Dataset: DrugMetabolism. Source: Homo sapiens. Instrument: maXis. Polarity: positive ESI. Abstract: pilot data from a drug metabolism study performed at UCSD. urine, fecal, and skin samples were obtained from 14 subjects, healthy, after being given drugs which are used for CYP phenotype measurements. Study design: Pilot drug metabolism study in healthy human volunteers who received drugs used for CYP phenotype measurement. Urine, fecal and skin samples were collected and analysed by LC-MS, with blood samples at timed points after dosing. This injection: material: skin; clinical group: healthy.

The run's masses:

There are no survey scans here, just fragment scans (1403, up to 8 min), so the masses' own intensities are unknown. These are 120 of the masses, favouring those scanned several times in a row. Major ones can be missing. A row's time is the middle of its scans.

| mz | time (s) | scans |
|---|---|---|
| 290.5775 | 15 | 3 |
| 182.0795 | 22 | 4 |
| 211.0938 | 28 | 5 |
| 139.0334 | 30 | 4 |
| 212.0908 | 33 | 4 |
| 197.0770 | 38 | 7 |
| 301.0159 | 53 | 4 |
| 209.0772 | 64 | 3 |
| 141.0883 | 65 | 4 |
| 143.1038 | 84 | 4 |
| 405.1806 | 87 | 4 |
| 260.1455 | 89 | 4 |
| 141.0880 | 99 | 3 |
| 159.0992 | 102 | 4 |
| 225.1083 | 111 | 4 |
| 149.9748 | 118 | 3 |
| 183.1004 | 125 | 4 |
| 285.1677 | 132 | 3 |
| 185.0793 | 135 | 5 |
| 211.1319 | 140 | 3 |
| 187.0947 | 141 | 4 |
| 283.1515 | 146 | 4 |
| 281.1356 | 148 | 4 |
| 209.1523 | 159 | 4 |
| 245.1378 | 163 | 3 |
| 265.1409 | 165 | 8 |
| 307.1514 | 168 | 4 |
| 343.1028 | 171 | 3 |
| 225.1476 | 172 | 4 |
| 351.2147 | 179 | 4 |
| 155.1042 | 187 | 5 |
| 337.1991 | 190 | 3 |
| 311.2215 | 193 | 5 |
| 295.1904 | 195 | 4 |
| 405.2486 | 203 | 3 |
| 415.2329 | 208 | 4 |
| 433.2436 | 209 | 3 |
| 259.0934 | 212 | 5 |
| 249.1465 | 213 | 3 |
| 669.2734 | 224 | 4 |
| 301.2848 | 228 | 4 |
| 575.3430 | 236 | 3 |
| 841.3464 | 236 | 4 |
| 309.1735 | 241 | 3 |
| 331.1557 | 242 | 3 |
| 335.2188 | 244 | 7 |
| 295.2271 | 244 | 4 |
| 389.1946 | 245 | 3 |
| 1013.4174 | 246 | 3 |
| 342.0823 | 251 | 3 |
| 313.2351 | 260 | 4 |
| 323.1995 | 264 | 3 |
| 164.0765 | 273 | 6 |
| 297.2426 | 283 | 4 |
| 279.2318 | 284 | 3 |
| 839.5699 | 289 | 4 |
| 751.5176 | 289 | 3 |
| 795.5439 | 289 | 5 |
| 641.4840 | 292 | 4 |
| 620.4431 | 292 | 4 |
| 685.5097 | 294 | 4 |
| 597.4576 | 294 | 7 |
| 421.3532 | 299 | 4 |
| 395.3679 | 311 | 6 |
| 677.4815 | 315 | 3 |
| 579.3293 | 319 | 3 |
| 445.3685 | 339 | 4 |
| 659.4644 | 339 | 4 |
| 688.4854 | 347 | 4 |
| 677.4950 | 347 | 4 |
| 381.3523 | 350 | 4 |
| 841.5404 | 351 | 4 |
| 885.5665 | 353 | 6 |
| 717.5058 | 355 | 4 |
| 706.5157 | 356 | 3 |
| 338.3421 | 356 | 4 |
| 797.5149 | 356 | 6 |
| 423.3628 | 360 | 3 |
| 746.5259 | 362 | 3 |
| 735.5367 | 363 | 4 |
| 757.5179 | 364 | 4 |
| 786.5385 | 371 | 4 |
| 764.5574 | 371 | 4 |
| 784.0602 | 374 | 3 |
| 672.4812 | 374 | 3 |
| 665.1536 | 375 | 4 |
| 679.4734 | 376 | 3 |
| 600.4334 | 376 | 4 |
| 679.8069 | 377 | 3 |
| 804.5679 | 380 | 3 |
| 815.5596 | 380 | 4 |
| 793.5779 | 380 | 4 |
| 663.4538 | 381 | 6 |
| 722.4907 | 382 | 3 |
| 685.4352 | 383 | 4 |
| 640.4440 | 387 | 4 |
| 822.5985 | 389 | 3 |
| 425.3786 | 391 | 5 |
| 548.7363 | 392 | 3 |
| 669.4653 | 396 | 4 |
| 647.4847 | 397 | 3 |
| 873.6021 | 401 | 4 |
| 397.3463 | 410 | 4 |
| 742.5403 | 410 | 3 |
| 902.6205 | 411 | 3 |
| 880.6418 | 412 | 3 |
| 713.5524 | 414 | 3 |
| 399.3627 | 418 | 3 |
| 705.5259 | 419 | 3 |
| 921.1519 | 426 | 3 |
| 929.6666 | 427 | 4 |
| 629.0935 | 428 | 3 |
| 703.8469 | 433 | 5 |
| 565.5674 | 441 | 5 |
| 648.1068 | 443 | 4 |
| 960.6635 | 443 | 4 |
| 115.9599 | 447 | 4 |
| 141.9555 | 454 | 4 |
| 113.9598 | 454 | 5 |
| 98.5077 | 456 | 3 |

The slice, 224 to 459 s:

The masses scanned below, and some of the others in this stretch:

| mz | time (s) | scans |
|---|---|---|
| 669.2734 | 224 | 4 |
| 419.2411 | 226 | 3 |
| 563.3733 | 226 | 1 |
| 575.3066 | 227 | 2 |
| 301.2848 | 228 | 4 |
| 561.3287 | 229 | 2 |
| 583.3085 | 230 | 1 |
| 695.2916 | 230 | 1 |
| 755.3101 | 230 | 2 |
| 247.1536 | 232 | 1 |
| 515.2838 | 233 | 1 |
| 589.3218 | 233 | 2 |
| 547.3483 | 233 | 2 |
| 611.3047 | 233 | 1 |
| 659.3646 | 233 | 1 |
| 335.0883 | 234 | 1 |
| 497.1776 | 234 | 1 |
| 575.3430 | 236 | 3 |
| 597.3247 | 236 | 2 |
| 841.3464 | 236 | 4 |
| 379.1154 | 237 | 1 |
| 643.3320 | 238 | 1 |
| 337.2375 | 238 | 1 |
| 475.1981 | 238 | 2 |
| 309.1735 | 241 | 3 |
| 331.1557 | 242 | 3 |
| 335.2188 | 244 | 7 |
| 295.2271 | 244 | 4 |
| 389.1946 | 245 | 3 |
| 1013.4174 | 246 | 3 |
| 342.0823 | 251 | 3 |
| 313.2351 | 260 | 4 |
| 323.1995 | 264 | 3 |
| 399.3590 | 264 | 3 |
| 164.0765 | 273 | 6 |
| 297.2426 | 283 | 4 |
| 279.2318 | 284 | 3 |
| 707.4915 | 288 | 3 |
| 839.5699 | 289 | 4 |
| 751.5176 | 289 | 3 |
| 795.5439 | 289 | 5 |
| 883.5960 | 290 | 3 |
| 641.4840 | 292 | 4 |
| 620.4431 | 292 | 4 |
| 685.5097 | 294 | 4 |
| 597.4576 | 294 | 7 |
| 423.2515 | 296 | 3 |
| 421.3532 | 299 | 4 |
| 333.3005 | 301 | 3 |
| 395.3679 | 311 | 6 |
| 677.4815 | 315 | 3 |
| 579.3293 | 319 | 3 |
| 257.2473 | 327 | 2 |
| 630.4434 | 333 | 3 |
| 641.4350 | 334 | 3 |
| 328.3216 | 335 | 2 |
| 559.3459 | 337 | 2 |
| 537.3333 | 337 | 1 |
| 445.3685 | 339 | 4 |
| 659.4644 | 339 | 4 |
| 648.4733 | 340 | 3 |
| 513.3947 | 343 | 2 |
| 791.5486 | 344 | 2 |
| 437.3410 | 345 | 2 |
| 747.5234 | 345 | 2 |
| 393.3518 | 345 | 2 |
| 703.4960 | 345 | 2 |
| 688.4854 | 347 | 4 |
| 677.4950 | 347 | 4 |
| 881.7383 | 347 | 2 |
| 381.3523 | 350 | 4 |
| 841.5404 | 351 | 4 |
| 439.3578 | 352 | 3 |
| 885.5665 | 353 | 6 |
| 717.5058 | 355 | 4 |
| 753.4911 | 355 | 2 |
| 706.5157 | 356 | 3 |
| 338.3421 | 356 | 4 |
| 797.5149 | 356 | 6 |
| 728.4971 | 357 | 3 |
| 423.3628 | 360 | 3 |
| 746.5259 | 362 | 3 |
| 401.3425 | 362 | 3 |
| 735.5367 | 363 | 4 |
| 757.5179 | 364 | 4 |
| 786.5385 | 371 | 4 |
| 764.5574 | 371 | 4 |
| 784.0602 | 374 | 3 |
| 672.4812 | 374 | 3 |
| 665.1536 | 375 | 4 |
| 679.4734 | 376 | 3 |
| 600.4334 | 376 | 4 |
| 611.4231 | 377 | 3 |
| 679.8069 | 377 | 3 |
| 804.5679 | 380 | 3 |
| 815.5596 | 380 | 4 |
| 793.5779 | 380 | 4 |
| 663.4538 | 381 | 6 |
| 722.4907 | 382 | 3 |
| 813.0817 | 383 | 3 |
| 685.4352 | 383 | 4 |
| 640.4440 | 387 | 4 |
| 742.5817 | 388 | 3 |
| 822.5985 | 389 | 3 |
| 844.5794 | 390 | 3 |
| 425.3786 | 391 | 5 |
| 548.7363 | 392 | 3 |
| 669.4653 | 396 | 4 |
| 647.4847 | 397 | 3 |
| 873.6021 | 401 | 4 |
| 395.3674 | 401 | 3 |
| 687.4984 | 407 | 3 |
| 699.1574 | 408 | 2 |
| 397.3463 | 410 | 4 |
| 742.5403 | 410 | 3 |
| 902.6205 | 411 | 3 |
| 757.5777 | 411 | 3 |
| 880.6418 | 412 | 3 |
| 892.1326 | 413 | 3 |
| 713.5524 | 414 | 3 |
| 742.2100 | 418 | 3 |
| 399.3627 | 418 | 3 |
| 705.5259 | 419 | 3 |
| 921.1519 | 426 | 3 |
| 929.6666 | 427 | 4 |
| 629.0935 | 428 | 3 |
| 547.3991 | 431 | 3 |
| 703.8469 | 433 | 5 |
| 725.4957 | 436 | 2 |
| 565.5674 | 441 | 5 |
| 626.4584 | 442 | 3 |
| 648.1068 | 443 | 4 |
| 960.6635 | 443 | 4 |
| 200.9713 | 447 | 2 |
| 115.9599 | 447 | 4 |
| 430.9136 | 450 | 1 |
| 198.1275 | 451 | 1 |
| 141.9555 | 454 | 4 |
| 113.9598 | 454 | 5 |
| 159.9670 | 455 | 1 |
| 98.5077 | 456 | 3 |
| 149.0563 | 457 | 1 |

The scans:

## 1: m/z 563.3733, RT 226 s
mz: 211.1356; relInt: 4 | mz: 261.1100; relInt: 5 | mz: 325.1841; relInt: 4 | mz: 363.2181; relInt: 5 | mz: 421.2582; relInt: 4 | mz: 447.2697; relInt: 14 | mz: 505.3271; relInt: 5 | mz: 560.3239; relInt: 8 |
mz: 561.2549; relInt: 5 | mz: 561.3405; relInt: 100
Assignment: Tentative composition C27H56NaO10+. Another ion of the same compound would help confirm this.

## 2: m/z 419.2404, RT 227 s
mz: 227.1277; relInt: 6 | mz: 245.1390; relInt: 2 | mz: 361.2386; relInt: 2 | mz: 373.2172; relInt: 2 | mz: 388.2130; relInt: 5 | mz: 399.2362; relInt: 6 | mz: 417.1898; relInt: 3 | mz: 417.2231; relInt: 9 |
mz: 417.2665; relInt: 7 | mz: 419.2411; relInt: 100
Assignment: Tentative composition C22H36NaO6+. This spectrum alone may not be enough to confirm it.

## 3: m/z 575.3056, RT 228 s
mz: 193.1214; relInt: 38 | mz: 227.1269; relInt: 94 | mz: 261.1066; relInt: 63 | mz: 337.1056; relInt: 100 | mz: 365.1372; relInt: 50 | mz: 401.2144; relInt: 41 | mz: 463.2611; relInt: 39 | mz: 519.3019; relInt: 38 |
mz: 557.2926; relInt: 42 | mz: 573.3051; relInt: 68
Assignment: Composition C28H47O12+; not identified further. This scan alone may not settle the call.

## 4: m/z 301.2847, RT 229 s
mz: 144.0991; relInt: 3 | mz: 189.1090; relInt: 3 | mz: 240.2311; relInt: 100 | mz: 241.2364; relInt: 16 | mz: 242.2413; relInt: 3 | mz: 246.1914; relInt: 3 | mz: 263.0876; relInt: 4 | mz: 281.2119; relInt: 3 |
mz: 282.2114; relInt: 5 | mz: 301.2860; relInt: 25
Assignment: Ion C17H37N2O2+, likely [M+H]+ of C17H36N2O2; structure open. This scan alone may not settle the call. Confidence 0.90.
Candidates for C17H36N2O2 [M+H]+, with the chance of each: lauramidopropyl dimethylamine oxide, CCCCCCCCCCCC(=O)NCCC[N+](C)(C)[O-] 0.45; none of these 0.55

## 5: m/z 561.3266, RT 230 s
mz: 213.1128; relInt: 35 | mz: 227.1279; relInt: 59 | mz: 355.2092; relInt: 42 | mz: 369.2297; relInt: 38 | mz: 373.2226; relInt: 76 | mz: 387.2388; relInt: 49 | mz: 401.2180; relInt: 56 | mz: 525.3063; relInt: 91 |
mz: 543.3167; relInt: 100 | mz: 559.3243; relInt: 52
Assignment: Tentative composition C28H49O11+.

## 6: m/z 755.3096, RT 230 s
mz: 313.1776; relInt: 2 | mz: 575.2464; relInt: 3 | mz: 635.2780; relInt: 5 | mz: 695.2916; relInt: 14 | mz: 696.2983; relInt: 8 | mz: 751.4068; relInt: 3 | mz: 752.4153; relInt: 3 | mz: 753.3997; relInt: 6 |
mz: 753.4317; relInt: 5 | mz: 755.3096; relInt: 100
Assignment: Tentative composition C34H52NaO17+. This scan alone may not settle the call. Confidence 0.78.

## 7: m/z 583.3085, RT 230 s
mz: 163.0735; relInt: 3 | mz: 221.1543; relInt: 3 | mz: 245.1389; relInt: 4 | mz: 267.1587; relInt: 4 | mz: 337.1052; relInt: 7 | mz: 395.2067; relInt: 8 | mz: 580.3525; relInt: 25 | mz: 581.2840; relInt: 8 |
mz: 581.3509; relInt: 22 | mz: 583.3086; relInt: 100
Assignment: Tentative composition C28H48NaO11+. Another ion of the same compound would help confirm this.

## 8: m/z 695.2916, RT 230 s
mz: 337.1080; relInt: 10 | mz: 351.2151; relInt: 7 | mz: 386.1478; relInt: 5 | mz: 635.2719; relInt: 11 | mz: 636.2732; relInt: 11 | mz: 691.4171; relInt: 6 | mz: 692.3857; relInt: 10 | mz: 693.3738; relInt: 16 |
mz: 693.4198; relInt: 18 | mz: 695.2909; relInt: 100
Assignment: Tentative composition C32H48NaO15+. This scan alone may not settle the call. Confidence 0.73.

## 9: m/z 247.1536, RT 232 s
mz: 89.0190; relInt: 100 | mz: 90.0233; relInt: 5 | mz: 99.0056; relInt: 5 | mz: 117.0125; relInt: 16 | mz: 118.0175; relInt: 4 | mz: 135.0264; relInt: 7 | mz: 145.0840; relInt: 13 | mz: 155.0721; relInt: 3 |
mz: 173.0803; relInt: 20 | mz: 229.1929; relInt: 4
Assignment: Tentative composition C12H23O5+. This scan alone may not settle the call. Some main peaks are unassigned, so the spectrum may be mixed.

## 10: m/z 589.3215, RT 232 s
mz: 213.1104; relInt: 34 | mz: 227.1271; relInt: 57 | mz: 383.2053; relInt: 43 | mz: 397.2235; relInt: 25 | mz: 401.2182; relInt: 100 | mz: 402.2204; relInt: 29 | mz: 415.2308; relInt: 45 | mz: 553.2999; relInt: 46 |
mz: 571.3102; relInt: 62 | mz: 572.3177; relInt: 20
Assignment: Tentative composition C29H49O12+.

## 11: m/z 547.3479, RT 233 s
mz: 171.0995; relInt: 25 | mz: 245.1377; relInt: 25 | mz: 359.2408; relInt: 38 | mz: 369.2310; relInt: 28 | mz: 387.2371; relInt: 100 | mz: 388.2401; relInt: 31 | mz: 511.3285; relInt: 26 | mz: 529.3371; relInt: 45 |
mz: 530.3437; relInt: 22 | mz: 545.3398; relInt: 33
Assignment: Tentative composition C28H51O10+.

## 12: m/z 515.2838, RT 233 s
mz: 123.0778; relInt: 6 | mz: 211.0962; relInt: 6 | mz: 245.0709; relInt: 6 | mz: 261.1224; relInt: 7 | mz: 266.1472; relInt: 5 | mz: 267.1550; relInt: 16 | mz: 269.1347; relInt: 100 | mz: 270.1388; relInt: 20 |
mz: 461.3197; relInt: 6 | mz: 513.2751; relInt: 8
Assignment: Tentatively dibutyl (s)-malate, CCCCOC(=O)CC(O)C(=O)OCCCC (C12H22O5, [2M+Na]+). Another ion of the same compound would help confirm this. Confidence 0.69.

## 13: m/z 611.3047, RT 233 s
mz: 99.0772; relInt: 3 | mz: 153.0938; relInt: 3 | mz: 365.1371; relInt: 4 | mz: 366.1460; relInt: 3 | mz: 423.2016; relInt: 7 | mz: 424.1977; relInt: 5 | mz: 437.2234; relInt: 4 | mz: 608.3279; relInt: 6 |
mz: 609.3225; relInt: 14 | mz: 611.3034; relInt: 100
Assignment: Composition C29H48NaO12+; not identified further. Another ion of the same compound would help confirm this.

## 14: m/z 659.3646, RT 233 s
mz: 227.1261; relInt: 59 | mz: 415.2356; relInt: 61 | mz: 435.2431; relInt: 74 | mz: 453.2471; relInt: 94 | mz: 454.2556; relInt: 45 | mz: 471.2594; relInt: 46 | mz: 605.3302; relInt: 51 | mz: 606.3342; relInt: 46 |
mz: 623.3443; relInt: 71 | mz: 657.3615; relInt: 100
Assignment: Tentative composition C33H55O13+. This scan alone may not settle the call. Confidence 0.70.

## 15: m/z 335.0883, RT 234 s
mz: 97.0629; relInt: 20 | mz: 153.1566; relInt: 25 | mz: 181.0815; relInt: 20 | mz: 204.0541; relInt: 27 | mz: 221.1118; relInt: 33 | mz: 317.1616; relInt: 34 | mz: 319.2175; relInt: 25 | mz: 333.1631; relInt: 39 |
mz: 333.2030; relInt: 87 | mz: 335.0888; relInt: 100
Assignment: Tentative composition C18H16NaO5+. Another ion of the same compound would help confirm this.

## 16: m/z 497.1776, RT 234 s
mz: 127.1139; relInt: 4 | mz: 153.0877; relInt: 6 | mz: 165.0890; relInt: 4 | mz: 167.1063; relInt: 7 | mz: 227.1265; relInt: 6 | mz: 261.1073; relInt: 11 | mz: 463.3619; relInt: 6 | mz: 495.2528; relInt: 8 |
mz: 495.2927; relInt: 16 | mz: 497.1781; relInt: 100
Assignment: Composition C25H30NaO9+; not identified further. This scan alone may not settle the call.

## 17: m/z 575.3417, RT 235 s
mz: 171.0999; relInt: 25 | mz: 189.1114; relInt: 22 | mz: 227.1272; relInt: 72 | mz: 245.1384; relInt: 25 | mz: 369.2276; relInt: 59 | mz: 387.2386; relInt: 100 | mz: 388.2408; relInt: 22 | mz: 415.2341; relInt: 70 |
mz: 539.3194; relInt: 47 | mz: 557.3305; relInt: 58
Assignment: Tentative composition C29H51O11+.

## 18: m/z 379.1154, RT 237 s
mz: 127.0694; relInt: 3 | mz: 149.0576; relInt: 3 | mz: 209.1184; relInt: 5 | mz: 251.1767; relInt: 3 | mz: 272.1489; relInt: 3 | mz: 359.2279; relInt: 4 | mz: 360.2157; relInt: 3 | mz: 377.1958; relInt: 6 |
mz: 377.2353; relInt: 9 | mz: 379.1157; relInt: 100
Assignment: Tentative composition C20H20NaO6+. This spectrum alone may not be enough to confirm it.

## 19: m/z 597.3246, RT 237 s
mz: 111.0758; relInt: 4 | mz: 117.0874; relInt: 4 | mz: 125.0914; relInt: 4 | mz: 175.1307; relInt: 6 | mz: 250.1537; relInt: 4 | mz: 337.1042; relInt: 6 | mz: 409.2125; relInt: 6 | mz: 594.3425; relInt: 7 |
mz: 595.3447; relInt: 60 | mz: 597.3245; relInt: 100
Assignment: Composition C29H50NaO11+; not identified further. This scan alone may not settle the call.

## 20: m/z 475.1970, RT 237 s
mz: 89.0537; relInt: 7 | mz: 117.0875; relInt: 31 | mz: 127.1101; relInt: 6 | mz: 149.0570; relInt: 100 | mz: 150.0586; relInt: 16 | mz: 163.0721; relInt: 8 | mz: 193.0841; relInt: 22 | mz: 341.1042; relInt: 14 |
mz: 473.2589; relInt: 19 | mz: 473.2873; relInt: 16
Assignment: Tentative composition C25H31O9+. This scan alone may not settle the call. Some main peaks are unassigned, so the spectrum may be mixed.

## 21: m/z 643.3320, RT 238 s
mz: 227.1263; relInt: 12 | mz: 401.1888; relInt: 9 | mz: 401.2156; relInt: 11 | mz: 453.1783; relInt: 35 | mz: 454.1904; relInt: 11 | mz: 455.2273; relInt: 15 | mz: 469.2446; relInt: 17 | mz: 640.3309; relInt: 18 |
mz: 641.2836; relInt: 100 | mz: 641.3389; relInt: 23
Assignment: Tentative composition C30H52NaO13+. Another ion of the same compound would help confirm this. Some main peaks are unassigned, so the spectrum may be mixed.

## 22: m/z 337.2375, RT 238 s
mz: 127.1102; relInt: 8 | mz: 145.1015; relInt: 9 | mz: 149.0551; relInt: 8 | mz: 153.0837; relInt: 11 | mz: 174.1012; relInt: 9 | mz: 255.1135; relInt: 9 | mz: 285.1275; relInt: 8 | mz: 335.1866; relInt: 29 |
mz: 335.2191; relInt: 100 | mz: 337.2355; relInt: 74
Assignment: Tentative composition C20H33O4+. This scan alone may not settle the call.

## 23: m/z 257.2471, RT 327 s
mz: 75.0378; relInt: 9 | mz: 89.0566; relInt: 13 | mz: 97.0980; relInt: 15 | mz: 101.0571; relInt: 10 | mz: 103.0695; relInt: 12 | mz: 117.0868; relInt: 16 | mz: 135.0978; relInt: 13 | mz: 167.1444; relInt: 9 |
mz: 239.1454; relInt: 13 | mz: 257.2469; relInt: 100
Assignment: Composition C16H33O2+; not identified further. This scan alone may not settle the call.

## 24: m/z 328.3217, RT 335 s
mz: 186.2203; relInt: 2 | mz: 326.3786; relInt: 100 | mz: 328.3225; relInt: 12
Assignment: Tentative composition C20H42NO2+. Some main peaks are unassigned, so the spectrum may be mixed.

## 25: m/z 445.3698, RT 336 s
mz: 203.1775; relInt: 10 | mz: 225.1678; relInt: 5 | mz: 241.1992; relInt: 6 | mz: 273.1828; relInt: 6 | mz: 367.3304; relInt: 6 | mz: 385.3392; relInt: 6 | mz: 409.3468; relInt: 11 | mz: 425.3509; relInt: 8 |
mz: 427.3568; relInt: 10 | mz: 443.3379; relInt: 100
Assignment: Composition C29H49O3+; not identified further. This scan alone may not settle the call.

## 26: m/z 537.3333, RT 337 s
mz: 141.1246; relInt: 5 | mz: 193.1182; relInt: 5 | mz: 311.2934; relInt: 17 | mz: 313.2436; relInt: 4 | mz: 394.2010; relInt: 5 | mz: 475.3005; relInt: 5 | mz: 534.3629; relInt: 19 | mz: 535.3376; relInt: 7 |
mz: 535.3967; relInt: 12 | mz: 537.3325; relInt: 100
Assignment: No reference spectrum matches. No confident formula.

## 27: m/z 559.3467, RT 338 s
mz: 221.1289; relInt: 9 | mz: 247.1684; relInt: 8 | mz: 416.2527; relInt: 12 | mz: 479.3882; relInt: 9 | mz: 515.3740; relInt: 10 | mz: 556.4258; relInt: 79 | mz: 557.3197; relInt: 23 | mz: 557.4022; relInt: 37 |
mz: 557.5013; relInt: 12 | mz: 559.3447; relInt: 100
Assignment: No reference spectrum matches. No confident formula. Mass differences fit SO3 to 479.3882.

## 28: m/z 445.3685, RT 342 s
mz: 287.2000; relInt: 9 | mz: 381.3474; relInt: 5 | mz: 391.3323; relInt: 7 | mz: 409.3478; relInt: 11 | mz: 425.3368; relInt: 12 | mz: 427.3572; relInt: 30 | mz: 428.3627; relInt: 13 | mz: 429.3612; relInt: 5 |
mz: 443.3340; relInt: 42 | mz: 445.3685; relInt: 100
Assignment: Tentative composition C29H49O3+. Confidence 0.83.

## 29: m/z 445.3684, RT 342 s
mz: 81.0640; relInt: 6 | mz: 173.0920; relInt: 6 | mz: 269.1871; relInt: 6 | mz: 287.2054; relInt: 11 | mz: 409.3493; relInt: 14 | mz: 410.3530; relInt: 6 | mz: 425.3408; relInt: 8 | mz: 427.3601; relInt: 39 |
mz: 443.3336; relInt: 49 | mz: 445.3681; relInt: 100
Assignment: Tentative composition C29H49O3+. This scan alone may not settle the call.

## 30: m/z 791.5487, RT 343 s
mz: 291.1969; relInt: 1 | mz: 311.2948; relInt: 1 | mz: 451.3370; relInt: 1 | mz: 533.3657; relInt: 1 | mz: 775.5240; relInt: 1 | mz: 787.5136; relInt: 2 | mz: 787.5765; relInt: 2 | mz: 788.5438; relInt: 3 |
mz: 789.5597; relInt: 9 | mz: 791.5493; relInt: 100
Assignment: Tentative composition C44H81NaO8P+. Another ion of the same compound would help confirm this.

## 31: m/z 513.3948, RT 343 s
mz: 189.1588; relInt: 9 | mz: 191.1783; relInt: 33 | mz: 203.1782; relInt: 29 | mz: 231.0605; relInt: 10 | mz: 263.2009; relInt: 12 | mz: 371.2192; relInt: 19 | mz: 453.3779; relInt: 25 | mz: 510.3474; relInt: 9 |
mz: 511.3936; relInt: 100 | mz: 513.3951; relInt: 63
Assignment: Tentative composition C33H53O4+.

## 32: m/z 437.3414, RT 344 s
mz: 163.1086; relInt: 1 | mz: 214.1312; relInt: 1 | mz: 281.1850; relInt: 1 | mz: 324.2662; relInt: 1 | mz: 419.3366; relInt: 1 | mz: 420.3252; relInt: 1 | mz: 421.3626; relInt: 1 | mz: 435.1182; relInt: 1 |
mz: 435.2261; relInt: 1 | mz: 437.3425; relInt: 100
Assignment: Tentative composition C30H45O2+. This scan alone may not settle the call.

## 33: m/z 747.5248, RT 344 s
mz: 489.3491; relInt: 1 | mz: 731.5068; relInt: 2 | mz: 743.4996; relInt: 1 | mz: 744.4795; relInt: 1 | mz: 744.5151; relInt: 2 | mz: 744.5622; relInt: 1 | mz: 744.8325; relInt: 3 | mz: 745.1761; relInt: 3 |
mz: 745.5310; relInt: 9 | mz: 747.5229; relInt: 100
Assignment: Tentative composition C38H76NaO12+. Another ion of the same compound would help confirm this.

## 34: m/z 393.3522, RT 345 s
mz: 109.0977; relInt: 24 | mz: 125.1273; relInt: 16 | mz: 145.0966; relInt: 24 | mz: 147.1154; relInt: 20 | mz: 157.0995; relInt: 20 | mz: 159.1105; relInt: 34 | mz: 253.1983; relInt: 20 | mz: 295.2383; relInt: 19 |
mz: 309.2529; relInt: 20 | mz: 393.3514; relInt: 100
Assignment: Composition C29H45+; not identified further. This scan alone may not settle the call. Some main peaks are unassigned, so the spectrum may be mixed.

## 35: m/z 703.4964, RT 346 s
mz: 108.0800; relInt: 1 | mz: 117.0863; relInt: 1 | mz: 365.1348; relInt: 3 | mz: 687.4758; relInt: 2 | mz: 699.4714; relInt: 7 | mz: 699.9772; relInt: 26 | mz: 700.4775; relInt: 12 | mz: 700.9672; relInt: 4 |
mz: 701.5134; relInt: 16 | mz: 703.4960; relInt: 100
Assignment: Composition C36H72NaO11+; not identified further. Another ion of the same compound would help confirm this.

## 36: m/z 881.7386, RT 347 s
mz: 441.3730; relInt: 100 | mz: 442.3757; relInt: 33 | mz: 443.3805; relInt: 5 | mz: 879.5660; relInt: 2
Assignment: Tentative composition C60H97O4+. Confidence 0.79. Likely class: Prenol lipids.

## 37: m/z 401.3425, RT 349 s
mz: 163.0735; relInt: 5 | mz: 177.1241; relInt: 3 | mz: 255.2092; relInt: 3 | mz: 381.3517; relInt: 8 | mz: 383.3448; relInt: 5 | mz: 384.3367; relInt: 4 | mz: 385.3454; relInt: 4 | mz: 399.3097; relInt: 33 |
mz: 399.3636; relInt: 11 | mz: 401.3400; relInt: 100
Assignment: Composition C27H45O2+; not identified further. This scan alone may not settle the call.

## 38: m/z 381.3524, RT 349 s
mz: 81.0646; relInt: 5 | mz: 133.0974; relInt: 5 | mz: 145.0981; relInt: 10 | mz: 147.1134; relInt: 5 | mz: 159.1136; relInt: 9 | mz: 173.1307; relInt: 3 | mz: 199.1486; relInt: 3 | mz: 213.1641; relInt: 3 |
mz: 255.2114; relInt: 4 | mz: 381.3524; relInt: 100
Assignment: Tentative composition C28H45+. This scan alone may not settle the call.

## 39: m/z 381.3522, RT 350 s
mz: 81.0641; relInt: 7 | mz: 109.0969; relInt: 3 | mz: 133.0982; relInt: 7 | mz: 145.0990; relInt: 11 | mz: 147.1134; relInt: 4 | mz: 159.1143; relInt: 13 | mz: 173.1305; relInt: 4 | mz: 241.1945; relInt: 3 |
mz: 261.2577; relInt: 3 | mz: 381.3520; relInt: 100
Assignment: Composition C28H45+; not identified further.

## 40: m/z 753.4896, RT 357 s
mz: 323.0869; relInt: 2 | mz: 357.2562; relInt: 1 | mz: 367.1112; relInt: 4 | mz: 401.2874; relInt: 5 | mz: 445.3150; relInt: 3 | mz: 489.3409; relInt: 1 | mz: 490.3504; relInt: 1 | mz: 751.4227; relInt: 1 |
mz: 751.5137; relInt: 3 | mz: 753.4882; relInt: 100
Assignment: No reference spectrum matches. Candidate ion formulas, none certain: C38H74O12P+, score 0.09.

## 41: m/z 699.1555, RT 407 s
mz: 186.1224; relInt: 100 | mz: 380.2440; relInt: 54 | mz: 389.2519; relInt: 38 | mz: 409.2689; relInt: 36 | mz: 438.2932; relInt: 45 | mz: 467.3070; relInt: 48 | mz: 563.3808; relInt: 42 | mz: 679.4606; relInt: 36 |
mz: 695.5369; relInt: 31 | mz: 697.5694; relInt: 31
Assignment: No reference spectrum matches. No confident formula.

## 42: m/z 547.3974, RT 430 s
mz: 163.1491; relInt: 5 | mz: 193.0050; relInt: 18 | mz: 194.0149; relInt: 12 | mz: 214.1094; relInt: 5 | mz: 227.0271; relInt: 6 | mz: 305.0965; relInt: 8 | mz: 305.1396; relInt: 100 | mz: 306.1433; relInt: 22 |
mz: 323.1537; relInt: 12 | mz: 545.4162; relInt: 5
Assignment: Tentatively Tris(2-ethylhexyl)trimellitate, CCCCC(CC)COC(=O)c1ccc(C(=O)OCC(CC)CCCC)c(C(=O)OCC(CC)CCCC)c1 or a related isomer (C33H54O6, [M+H]+). Confidence 0.58. Likely class: Benzene and substituted derivatives.
Candidates for C33H54O6 [M+H]+, with the chance of each: Tris(2-ethylhexyl)trimellitate, CCCCC(CC)COC(=O)c1ccc(C(=O)OCC(CC)CCCC)c(C(=O)OCC(CC)CCCC)c1 0.43; trioctyl benzene-1,2,4-tricarboxylate, CCCCCCCCOC(=O)c1ccc(C(=O)OCCCCCCCC)c(C(=O)OCCCCCCCC)c1 0.11; none of these 0.46

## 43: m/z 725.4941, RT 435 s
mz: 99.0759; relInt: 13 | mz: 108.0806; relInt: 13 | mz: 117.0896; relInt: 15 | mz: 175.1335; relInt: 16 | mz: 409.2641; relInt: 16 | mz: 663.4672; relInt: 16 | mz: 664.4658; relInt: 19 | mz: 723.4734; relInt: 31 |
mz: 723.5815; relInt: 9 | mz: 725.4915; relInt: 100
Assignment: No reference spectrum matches. No confident formula. Small ions: 108.0806 C7H10N+.

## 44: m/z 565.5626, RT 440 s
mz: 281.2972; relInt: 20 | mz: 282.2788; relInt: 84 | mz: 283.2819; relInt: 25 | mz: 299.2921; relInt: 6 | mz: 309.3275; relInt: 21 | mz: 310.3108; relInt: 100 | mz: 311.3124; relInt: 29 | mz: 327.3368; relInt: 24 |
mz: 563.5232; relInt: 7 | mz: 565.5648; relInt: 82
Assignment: Tentatively N-[2-(hexadecanoylamino)ethyl]octadecanamide, CCCCCCCCCCCCCCCCCC(=O)NCCNC(=O)CCCCCCCCCCCCCCC or a related isomer (C36H72N2O2, [M+H]+). This scan alone may not settle the call. Confidence 0.69.

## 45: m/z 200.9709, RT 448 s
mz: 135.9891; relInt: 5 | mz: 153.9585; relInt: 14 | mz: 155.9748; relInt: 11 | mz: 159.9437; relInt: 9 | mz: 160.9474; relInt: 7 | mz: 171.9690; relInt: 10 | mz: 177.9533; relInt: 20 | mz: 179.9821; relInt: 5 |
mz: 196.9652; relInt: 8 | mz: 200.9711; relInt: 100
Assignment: Likely inorganic or metal-containing ion. This scan alone may not settle the call. Confidence 0.77.

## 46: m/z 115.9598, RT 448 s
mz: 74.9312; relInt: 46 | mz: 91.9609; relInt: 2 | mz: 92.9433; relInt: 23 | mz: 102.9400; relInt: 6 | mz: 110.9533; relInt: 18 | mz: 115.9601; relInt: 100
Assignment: Likely inorganic or metal-containing ion. Confidence 0.80.

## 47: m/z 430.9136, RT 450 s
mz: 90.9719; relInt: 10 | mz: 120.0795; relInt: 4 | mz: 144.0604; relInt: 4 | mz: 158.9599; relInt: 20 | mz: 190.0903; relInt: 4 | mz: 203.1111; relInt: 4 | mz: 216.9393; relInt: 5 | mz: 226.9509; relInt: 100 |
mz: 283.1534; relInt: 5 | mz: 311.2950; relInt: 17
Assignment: Likely salt cluster ion. Confidence 0.80.

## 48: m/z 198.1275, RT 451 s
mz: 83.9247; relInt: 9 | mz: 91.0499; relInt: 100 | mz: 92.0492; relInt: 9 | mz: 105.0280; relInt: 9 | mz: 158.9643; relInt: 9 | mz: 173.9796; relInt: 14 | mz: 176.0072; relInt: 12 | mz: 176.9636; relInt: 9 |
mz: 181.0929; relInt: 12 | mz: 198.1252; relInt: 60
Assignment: Composition C14H16N+; not identified further. This scan alone may not settle the call. Some main peaks are unassigned, so the spectrum may be mixed.

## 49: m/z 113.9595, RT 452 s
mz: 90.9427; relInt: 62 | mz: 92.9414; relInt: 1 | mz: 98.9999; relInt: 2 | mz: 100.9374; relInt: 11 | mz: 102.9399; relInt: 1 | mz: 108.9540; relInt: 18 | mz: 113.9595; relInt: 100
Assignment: Likely inorganic or metal-containing ion. Confidence 0.80.

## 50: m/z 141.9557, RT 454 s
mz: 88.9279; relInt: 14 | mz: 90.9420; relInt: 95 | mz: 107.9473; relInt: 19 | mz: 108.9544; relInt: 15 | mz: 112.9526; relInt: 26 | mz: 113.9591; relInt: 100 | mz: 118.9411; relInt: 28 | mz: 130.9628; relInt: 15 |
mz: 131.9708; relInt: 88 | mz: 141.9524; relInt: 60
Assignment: Likely inorganic or metal-containing ion. Confidence 0.80.

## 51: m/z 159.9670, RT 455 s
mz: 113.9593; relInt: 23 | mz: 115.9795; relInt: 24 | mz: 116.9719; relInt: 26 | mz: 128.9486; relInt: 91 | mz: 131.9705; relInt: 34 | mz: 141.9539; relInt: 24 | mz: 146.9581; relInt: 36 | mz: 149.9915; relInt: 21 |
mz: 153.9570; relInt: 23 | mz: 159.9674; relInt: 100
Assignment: Likely inorganic or metal-containing ion. This scan alone may not settle the call. Confidence 0.69.

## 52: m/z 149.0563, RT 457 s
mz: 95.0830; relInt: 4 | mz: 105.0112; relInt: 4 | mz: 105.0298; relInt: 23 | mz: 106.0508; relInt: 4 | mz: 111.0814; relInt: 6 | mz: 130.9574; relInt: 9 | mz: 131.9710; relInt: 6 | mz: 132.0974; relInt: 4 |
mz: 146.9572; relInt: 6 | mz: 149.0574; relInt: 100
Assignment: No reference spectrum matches. No confident formula. Mass differences fit HNCO to 106.0508.

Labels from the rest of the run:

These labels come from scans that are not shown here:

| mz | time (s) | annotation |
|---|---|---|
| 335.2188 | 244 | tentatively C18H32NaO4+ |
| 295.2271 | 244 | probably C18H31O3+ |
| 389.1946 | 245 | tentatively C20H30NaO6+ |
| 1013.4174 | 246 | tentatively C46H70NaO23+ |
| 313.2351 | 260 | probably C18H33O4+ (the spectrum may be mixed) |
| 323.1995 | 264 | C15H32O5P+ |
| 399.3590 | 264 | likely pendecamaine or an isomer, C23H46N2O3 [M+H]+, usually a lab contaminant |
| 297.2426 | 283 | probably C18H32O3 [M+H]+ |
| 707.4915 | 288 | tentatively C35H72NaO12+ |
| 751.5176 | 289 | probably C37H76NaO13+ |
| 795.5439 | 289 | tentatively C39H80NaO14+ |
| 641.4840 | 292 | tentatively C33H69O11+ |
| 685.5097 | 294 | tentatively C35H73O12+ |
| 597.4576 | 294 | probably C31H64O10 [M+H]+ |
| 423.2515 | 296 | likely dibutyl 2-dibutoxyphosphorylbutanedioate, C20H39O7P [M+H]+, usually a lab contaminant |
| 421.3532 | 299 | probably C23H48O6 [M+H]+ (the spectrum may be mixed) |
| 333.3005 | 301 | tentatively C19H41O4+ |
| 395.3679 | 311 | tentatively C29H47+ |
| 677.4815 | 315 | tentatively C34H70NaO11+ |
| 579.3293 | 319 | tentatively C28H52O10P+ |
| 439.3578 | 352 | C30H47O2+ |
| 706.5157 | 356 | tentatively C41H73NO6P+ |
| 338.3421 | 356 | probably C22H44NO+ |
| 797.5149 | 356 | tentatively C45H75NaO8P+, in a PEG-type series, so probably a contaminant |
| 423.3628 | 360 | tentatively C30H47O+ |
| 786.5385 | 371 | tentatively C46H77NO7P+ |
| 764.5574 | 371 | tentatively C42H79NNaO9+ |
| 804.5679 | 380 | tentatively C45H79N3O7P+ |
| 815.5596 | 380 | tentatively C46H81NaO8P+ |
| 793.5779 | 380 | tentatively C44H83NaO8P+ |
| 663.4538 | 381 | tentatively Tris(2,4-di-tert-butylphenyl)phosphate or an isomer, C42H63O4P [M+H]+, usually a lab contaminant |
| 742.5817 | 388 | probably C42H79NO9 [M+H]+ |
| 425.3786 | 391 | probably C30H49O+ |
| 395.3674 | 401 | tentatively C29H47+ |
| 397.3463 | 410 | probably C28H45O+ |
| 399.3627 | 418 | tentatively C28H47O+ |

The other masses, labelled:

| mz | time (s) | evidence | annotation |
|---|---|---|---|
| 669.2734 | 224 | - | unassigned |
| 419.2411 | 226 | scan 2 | tentatively C22H36NaO6+ |
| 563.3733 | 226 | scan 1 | tentatively C27H56NaO10+ |
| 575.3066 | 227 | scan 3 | probably C28H47O12+ |
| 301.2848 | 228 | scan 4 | probably C17H36N2O2 [M+H]+ |
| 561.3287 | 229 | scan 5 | tentatively C28H49O11+ |
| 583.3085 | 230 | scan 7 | tentatively C28H48NaO11+ |
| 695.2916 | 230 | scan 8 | tentatively C32H48NaO15+ |
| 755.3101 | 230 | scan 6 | tentatively C34H52NaO17+ |
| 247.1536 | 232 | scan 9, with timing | probably [M+H]+ of the molecule that gives 515.2838 (tentatively dibutyl (s)-malate), usually a lab contaminant |
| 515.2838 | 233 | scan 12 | tentatively dibutyl (s)-malate, C12H22O5 [2M+Na]+, usually a lab contaminant |
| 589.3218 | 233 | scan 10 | tentatively C29H49O12+ |
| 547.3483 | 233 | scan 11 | tentatively C28H51O10+ |
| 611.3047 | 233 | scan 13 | probably C29H48NaO12+ |
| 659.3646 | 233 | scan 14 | tentatively C33H55O13+ |
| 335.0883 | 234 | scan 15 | tentatively C18H16NaO5+ |
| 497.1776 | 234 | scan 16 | probably C25H30NaO9+ |
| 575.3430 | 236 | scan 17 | tentatively C29H51O11+ |
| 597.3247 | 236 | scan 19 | probably C29H50NaO11+ |
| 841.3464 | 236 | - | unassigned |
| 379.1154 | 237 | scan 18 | tentatively C20H20NaO6+ |
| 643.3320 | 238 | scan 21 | tentatively C30H52NaO13+ (the spectrum may be mixed) |
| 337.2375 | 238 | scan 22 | tentatively C20H33O4+ |
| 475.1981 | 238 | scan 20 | tentatively C25H31O9+ (the spectrum may be mixed) |
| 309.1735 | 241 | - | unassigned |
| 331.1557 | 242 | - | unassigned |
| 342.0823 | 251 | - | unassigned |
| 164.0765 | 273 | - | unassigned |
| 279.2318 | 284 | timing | probably [M+H-H2O]+ of the molecule that gives 297.2426 (C18H32O3) |
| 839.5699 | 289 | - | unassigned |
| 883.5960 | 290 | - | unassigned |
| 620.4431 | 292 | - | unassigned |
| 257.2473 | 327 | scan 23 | probably C16H33O2+ |
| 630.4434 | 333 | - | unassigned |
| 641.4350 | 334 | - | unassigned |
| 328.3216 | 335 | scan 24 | tentatively C20H42NO2+ (the spectrum may be mixed) |
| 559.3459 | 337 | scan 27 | unassigned |
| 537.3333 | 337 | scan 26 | unassigned |
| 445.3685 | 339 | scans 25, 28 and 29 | probably C29H49O3+ |
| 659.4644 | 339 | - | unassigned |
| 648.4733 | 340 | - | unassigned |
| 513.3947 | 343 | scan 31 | tentatively C33H53O4+ |
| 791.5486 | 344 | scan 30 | tentatively C44H81NaO8P+ |
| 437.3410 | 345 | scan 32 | tentatively C30H45O2+ |
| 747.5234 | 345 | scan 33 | tentatively C38H76NaO12+ |
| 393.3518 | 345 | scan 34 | probably C29H45+ (the spectrum may be mixed) |
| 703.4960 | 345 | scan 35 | probably C36H72NaO11+ |
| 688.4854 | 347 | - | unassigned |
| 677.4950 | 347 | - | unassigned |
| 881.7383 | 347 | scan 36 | tentatively C60H97O4+ |
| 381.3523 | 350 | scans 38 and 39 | tentatively C28H45+ |
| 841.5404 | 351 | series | probably a PEG-type polymer or detergent, in a series 44.026 Da apart in neutral mass |
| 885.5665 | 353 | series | probably a PEG-type polymer or detergent, in a series 44.026 Da apart in neutral mass |
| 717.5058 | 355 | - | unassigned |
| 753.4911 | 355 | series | probably a PEG-type polymer or detergent, in a series 44.026 Da apart in neutral mass |
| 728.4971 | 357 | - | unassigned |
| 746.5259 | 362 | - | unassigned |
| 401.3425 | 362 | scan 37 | probably C27H45O2+ |
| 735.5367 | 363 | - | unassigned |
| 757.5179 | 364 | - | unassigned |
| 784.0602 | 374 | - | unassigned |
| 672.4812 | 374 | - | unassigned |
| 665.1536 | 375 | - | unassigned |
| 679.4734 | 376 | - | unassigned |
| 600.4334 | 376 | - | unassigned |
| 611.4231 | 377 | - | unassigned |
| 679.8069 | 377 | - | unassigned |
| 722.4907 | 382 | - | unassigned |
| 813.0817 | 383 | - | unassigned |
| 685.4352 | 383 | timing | probably [M+Na]+ of the molecule that gives 663.4538 (tentatively Tris(2,4-di-tert-butylphenyl)phosphate or an isomer), usually a lab contaminant |
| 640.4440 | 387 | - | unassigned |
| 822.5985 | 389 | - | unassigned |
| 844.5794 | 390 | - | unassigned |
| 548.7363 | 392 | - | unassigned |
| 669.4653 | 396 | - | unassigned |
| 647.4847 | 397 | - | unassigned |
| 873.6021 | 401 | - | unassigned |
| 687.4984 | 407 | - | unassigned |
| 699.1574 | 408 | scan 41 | unassigned |
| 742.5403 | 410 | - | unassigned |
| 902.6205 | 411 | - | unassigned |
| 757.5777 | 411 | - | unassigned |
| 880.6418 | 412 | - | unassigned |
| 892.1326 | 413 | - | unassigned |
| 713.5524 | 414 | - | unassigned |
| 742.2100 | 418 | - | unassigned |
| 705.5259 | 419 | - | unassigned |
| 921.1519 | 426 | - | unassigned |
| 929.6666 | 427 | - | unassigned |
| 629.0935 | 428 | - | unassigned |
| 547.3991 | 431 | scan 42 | tentatively Tris(2-ethylhexyl)trimellitate or an isomer, C33H54O6 [M+H]+, usually a lab contaminant |
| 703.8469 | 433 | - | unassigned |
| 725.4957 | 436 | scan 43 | unassigned |
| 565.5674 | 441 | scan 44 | tentatively N-[2-(hexadecanoylamino)ethyl]octadecanamide or an isomer, C36H72N2O2 [M+H]+, usually a lab contaminant |
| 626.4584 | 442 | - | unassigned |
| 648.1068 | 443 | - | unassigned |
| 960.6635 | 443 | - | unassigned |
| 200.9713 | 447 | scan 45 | probably an inorganic or metal-containing ion |
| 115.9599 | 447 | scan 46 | probably an inorganic or metal-containing ion |
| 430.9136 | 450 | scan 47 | probably a salt cluster ion |
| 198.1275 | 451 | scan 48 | probably C14H16N+ (the spectrum may be mixed) |
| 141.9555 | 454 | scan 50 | probably an inorganic or metal-containing ion |
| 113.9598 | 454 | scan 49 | probably an inorganic or metal-containing ion |
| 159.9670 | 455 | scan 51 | probably an inorganic or metal-containing ion |
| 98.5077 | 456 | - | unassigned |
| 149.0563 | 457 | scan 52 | unassigned |

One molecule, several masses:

- At 233 s, 2 masses probably come from one molecule, tentatively dibutyl (s)-malate (C12H22O5), usually a lab contaminant: 515.2838 [2M+Na]+ and 247.1536 [M+H]+.
- At 283 s, 2 masses probably come from one molecule, C18H32O3: 297.2426 [M+H]+ and 279.2318 [M+H-H2O]+.
- At 381 s, 2 masses probably come from one molecule, tentatively Tris(2,4-di-tert-butylphenyl)phosphate or an isomer (C42H63O4P), usually a lab contaminant: 663.4538 [M+H]+ and 685.4352 [M+Na]+.